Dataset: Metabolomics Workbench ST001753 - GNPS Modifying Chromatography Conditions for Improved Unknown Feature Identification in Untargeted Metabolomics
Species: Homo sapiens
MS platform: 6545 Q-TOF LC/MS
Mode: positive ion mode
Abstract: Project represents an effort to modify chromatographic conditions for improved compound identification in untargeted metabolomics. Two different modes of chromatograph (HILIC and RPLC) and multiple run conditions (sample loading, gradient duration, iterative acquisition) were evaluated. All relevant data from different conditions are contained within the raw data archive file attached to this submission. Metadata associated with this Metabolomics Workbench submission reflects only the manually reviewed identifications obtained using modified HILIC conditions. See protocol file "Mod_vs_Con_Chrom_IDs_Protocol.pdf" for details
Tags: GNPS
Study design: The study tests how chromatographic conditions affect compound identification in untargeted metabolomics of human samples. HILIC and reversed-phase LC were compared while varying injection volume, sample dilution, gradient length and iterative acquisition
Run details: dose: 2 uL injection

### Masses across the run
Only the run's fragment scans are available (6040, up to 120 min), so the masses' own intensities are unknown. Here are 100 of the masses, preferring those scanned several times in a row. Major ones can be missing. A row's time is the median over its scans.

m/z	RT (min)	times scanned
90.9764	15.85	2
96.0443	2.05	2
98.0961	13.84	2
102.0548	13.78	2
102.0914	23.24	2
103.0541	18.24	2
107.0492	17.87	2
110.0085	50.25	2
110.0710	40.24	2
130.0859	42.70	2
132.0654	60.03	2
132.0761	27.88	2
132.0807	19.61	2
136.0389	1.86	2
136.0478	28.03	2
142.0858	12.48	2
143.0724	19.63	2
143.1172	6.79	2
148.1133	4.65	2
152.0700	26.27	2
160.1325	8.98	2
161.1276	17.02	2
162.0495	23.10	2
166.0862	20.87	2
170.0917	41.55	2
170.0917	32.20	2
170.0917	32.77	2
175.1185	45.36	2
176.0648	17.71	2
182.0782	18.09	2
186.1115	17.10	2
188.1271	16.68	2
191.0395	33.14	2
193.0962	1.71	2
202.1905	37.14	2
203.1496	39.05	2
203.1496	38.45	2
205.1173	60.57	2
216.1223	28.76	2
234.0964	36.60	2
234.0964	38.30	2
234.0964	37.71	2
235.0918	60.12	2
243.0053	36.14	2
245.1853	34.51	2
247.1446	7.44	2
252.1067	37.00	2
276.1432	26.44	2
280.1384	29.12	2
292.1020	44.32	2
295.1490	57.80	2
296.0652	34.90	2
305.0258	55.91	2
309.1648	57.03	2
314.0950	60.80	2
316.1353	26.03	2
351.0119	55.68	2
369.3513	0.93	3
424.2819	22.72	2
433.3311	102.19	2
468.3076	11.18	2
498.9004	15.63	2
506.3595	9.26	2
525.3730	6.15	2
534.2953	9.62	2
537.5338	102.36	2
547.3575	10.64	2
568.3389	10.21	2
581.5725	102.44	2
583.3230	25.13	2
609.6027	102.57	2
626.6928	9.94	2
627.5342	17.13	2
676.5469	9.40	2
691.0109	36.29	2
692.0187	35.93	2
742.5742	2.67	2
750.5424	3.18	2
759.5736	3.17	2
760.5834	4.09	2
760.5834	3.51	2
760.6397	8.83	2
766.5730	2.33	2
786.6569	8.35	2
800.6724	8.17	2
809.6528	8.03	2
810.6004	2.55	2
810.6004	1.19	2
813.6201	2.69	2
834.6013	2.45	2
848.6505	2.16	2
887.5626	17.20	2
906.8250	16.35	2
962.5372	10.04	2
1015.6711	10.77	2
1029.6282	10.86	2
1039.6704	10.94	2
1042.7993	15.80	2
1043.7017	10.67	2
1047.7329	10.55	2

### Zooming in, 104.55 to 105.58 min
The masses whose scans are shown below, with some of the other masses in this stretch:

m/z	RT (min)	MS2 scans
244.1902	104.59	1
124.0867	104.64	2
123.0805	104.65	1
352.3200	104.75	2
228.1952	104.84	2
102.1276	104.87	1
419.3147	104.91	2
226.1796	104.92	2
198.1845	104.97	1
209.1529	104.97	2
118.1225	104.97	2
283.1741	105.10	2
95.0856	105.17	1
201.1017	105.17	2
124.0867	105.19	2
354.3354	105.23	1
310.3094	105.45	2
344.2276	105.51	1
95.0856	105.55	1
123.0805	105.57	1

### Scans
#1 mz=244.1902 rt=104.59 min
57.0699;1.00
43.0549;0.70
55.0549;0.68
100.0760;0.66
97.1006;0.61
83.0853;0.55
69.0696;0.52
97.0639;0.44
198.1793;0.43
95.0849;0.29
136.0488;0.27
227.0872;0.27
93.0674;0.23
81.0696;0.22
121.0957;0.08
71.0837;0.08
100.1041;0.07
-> Likely formula C13H25NO3 ([M+H]+, ion C13H26NO3+).
Fragment ions:
- 100.0760 C5H10NO+
- 97.1006 C7H13+
- 97.0639 C6H9O+
- 95.0849 C7H11+
- 83.0853 C6H11+
- 81.0696 C6H9+
- 69.0696 C5H9+
- 57.0699 C4H9+
- 55.0549 C4H7+
- 43.0549 C3H7+

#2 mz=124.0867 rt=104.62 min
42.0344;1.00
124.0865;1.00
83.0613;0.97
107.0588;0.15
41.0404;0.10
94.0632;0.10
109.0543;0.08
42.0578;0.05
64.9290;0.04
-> The ion is C6H10N3+. This scan alone may not settle the call.
Fragment ions:
- 124.0865 C6H10N3+ precursor
- 83.0613 C4H7N2+ loss of C2H3N
- 42.0344 C2H4N+ loss of C4H6N2

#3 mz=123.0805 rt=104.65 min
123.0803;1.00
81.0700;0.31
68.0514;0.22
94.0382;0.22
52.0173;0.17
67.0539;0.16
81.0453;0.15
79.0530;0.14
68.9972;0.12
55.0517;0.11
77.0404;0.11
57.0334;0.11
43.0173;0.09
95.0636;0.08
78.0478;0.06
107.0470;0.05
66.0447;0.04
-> The ion is C8H11O+. Possibly formed in the source.

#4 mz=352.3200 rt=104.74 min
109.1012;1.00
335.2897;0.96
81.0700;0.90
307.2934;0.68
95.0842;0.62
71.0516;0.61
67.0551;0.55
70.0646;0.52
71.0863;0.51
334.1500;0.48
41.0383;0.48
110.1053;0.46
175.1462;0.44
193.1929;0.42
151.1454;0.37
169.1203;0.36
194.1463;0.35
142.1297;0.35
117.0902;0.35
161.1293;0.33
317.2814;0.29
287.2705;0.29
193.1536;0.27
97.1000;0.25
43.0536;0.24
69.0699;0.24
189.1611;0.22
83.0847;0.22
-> Small ions: 109.1012 C8H13+, 97.1000 C7H13+, 83.0847 C6H11+, 81.0700 C6H9+, 71.0863 C5H11+, 70.0646 C4H8N+, 69.0699 C5H9+, 67.0551 C5H7+, 43.0536 C3H7+, 41.0383 C3H5+. Possible markers: 70.0646 (proline immonium).

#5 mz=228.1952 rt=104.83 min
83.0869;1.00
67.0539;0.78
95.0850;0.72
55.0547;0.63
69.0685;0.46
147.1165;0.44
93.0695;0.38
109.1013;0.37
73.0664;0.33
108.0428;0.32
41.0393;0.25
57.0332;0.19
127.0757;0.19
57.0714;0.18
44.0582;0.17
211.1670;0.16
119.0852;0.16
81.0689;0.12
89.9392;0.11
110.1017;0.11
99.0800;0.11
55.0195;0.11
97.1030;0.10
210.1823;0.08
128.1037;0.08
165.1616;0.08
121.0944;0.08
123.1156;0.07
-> The ion is C13H26NO2+.
Fragment ions:
- 147.1165 C11H15+
- 127.0757 C7H11O2+
- 123.1156 C9H15+
- 119.0852 C9H11+
- 109.1013 C8H13+
- 99.0800 C6H11O+
- 95.0850 C7H11+
- 93.0695 C7H9+
- 81.0689 C6H9+
- 67.0539 C5H7+
- 57.0332 C3H5O+
- 55.0547 C4H7+
- 41.0393 C3H5+

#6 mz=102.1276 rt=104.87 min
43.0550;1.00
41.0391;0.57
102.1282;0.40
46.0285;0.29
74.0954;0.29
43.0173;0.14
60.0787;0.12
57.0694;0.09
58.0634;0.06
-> The ion is C6H16N+. Class: Organonitrogen compounds.
Fragment ions:
- 102.1282 C6H16N+ precursor
- 74.0954 C4H12N+ loss of C2H4
- 57.0694 C4H9+ loss of C2H7N
- 43.0550 C3H7+ loss of C3H9N
- 41.0391 C3H5+

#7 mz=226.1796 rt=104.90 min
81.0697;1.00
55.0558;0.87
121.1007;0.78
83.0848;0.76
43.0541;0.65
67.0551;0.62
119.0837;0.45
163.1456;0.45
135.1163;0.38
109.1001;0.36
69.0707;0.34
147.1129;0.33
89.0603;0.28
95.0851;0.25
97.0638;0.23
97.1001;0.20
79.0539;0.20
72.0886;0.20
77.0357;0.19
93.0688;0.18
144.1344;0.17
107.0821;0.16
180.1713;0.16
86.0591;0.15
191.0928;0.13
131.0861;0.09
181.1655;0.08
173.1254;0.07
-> The ion is C13H24NO2+.
Fragment ions:
- 135.1163 C10H15+ loss of C3H9NO2
- 131.0861 C10H11+
- 121.1007 C9H13+
- 109.1001 C8H13+
- 97.1001 C7H13+
- 97.0638 C6H9O+
- 95.0851 C7H11+
- 93.0688 C7H9+
- 86.0591 C4H8NO+
- 83.0848 C6H11+
- 81.0697 C6H9+
- 79.0539 C6H7+
- 69.0707 C5H9+
- 67.0551 C5H7+
- 43.0541 C3H7+

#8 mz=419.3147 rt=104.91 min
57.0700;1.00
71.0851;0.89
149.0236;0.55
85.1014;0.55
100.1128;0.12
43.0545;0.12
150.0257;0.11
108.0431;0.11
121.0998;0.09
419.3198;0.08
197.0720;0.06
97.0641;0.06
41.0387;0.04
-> Neutral formula C26H42O4 ([M+H]+); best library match Bis(3,5,5-trimethylhexyl) phthalate, SMILES CC(CCOC(=O)c1ccccc1C(=O)OCCC(C)CC(C)(C)C)CC(C)(C)C. Ambiguous: Diisononyl phthalate (CC(C)CCCCCCOC(=O)c1ccccc1C(=O)OCCCCCCC(C)C) fits too.
Fragment ions:
- 419.3198 C26H43O4+ precursor
- 149.0236 C8H5O3+
- 85.1014 C6H13+
- 71.0851 C5H11+
- 57.0700 C4H9+
- 43.0545 C3H7+

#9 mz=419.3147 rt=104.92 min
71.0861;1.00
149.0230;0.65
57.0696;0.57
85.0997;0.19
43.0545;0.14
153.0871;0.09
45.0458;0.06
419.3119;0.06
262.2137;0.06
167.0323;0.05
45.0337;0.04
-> [M+H]+ of Bis(3,5,5-trimethylhexyl) phthalate (C26H42O4); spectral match. CC(CCOC(=O)c1ccccc1C(=O)OCCC(C)CC(C)(C)C)CC(C)(C)C The spectrum does not separate it from Diisononyl phthalate (CC(C)CCCCCCOC(=O)c1ccccc1C(=O)OCCCCCCC(C)C).
Fragment ions:
- 419.3119 C26H43O4+ precursor
- 149.0230 C8H5O3+
- 71.0861 C5H11+
- 57.0696 C4H9+
- 43.0545 C3H7+

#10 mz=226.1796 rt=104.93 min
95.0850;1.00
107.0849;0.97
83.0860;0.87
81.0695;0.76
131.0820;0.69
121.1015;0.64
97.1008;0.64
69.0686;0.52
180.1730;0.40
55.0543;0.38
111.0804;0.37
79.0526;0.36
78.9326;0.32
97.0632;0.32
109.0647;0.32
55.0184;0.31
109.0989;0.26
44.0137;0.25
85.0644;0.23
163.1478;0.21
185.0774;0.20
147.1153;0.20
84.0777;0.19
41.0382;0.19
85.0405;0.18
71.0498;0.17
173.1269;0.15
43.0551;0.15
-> The ion is C13H24NO2+.
Fragment ions:
- 163.1478 C12H19+ loss of CH5NO2
- 121.1015 C9H13+
- 111.0804 C7H11O+
- 109.0647 C7H9O+
- 107.0849 C8H11+
- 97.1008 C7H13+
- 95.0850 C7H11+
- 85.0644 C5H9O+
- 83.0860 C6H11+
- 81.0695 C6H9+
- 71.0498 C4H7O+
- 55.0543 C4H7+
- 55.0184 C3H3O+
- 44.0137 CH2NO+
- 43.0551 C3H7+
- 41.0382 C3H5+

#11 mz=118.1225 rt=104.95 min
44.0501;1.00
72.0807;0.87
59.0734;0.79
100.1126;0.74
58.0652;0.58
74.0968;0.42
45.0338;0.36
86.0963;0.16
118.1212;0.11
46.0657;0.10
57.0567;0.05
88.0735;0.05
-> [M+H]+ of N,N-Diethylethanolamine (C6H15NO); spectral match. CCN(CC)CCO.
Fragment ions:
- 118.1212 C6H16NO+ precursor
- 100.1126 C6H14N+ loss of H2O
- 74.0968 C4H12N+ loss of C2H4O
- 72.0807 C4H10N+ loss of C2H6O
- 58.0652 C3H8N+ loss of C3H8O
- 46.0657 C2H8N+ loss of C4H8O
- 45.0338 C2H5O+ loss of C4H11N
- 44.0501 C2H6N+ loss of C4H10O

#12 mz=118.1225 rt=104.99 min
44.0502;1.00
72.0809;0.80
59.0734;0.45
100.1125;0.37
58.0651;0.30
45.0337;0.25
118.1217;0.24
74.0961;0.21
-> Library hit: N,N-Diethylethanolamine; C6H15NO; [M+H]+; CCN(CC)CCO. Belongs to Organic nitrogen compounds / Organonitrogen compounds.
Fragment ions:
- 118.1217 C6H16NO+ precursor
- 100.1125 C6H14N+ loss of H2O
- 74.0961 C4H12N+ loss of C2H4O
- 72.0809 C4H10N+ loss of C2H6O
- 58.0651 C3H8N+ loss of C3H8O
- 45.0337 C2H5O+ loss of C4H11N
- 44.0502 C2H6N+ loss of C4H10O

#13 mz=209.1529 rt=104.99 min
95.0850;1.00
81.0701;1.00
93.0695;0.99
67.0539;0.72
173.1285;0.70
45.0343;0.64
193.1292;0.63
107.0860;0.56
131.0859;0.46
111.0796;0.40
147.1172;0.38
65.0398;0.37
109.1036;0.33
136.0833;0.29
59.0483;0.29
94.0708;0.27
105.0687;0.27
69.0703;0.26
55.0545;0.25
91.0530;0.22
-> The ion is C13H21O2+.
Fragment ions:
- 147.1172 C11H15+ loss of C2H6O2
- 131.0859 C10H11+
- 111.0796 C7H11O+ loss of C6H10O
- 107.0860 C8H11+
- 105.0687 C8H9+
- 95.0850 C7H11+
- 93.0695 C7H9+
- 81.0701 C6H9+
- 69.0703 C5H9+
- 67.0539 C5H7+
- 59.0483 C3H7O+
- 55.0545 C4H7+
- 45.0343 C2H5O+

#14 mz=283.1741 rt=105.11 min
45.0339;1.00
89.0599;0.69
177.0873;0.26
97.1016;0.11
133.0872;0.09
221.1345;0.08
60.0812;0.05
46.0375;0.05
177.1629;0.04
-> [M+H]+ of C12H26O7: Hexaethylene glycol, OCCOCCOCCOCCOCCOCCO, or an isomer much like it.
Candidates for C12H26O7 [M+H]+, with the chance of each:
- Hexaethylene glycol, OCCOCCOCCOCCOCCOCCO: 0.47
- none of these: 0.53
Fragment ions:
- 97.1016 C7H13+
- 89.0599 C4H9O2+
- 45.0339 C2H5O+

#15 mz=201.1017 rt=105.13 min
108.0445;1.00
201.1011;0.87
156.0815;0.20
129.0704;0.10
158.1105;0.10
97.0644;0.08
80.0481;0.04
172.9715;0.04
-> C12H12N2O, seen as [M+H]+. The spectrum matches 4,4`-Oxydianiline, Nc1ccc(Oc2ccc(N)cc2)cc1 (MSI level 2).
Fragment ions:
- 201.1011 C12H13N2O+ precursor
- 156.0815 C11H10N+ loss of CH3NO
- 129.0704 C10H9+ loss of C2H4N2O
- 108.0445 C6H6NO+ (*Oc1ccc(N)cc1)

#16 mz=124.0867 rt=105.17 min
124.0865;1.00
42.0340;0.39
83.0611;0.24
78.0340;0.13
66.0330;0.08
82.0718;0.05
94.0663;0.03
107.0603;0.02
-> The ion is C6H10N3+.
Fragment ions:
- 124.0865 C6H10N3+ precursor
- 107.0603 C6H7N2+ loss of NH3
- 83.0611 C4H7N2+ loss of C2H3N
- 78.0340 C5H4N+ loss of CH6N2
- 66.0330 C4H4N+ loss of C2H6N2
- 42.0340 C2H4N+ loss of C4H6N2

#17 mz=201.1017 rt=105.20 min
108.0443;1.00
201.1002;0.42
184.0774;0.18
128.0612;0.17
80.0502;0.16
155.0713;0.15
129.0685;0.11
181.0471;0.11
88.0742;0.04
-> 4,4`-Oxydianiline, Nc1ccc(Oc2ccc(N)cc2)cc1; C12H12N2O, [M+H]+. No standard was run. Class: Benzene and substituted derivatives.
Candidates for C12H12N2O [M+H]+, with the chance of each:
- 4,4`-Oxydianiline, Nc1ccc(Oc2ccc(N)cc2)cc1: 0.99
- none of these: 0.01
Fragment ions:
- 201.1002 C12H13N2O+ precursor
- 128.0612 C10H8+•
- 108.0443 C6H6NO+ (*Oc1ccc(N)cc1)
- 80.0502 C5H6N+

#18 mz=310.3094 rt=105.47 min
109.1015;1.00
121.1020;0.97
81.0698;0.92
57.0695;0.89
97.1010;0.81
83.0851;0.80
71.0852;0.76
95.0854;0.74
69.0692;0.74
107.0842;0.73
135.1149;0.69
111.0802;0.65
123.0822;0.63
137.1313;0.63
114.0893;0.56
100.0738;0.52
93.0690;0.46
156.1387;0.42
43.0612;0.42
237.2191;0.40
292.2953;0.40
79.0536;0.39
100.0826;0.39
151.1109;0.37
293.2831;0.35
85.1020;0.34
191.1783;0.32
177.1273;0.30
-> Tentatively the lipid FA 20:1 amide (C20H39NO, [M+H]+).
Fragment ions:
- 293.2831 C20H37O+ loss of NH3
- 156.1387 C9H18NO+
- 151.1109 C10H15O+
- 137.1313 C10H17+
- 121.1020 C9H13+
- 111.0802 C7H11O+
- 109.1015 C8H13+
- 97.1010 C7H13+
- 95.0854 C7H11+
- 93.0690 C7H9+
- 85.1020 C6H13+
- 83.0851 C6H11+
- 81.0698 C6H9+
- 79.0536 C6H7+
- 71.0852 C5H11+
- 69.0692 C5H9+
- 57.0695 C4H9+

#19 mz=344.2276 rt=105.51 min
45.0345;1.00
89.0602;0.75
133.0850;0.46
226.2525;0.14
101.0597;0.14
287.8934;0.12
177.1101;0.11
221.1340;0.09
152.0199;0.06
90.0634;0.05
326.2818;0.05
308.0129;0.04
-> Tentatively heptaethylene glycol, OCCOCCOCCOCCOCCOCCOCCO (C14H30O8, [M+NH4]+). Class: Organooxygen compounds.
Candidates for C14H30O8 [M+NH4]+, with the chance of each:
- heptaethylene glycol, OCCOCCOCCOCCOCCOCCOCCO: 0.51
- none of these: 0.49
Fragment ions:
- 133.0850 C6H13O3+
- 101.0597 C5H9O2+
- 89.0602 C4H9O2+
- 45.0345 C2H5O+

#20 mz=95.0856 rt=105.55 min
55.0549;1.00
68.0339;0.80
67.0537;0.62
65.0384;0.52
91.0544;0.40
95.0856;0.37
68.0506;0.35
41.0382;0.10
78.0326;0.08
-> The ion is C7H11+. This scan alone may not settle the call.
Fragment ions:
- 95.0856 C7H11+ precursor
- 67.0537 C5H7+ loss of C2H4
- 65.0384 C5H5+ loss of C2H6
- 55.0549 C4H7+ loss of C3H4
- 41.0382 C3H5+ loss of C4H6

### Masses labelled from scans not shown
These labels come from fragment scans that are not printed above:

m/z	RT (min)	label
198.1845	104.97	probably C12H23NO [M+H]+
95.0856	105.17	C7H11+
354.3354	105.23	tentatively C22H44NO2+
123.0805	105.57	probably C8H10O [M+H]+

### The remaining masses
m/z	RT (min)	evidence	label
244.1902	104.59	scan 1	probably C13H25NO3 [M+H]+
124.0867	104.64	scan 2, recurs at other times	probably C6H10N3+ (perhaps background, or a peak's tail)
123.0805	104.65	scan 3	probably C8H11O+
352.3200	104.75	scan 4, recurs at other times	unassigned (perhaps background, or a peak's tail)
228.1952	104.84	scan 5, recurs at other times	C13H26NO2+ (perhaps background, or a peak's tail)
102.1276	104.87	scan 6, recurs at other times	C6H16N+ (perhaps background, or a peak's tail)
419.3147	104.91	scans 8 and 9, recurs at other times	putatively Bis(3,5,5-trimethylhexyl) phthalate or an isomer, C26H42O4 [M+H]+, usually a lab contaminant (perhaps background, or a peak's tail)
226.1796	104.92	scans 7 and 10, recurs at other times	C13H24NO2+ (perhaps background, or a peak's tail)
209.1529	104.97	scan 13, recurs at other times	C13H21O2+ (perhaps background, or a peak's tail)
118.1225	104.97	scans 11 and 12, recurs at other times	putatively N,N-Diethylethanolamine, C6H15NO [M+H]+, usually a lab contaminant (perhaps background, or a peak's tail)
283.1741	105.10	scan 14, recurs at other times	Hexaethylene glycol or an isomer, C12H26O7 [M+H]+, usually a lab contaminant (perhaps background, or a peak's tail)
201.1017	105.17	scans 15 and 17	putatively 4,4`-Oxydianiline, C12H12N2O [M+H]+, usually a lab contaminant
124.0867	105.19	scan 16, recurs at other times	C6H10N3+ (perhaps background, or a peak's tail)
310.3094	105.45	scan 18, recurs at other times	tentatively FA 20:1 amide, C20H39NO [M+H]+ (perhaps background, or a peak's tail)
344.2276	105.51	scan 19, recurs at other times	tentatively heptaethylene glycol, C14H30O8 [M+NH4]+, usually a lab contaminant (perhaps background, or a peak's tail)
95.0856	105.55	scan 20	probably C7H11+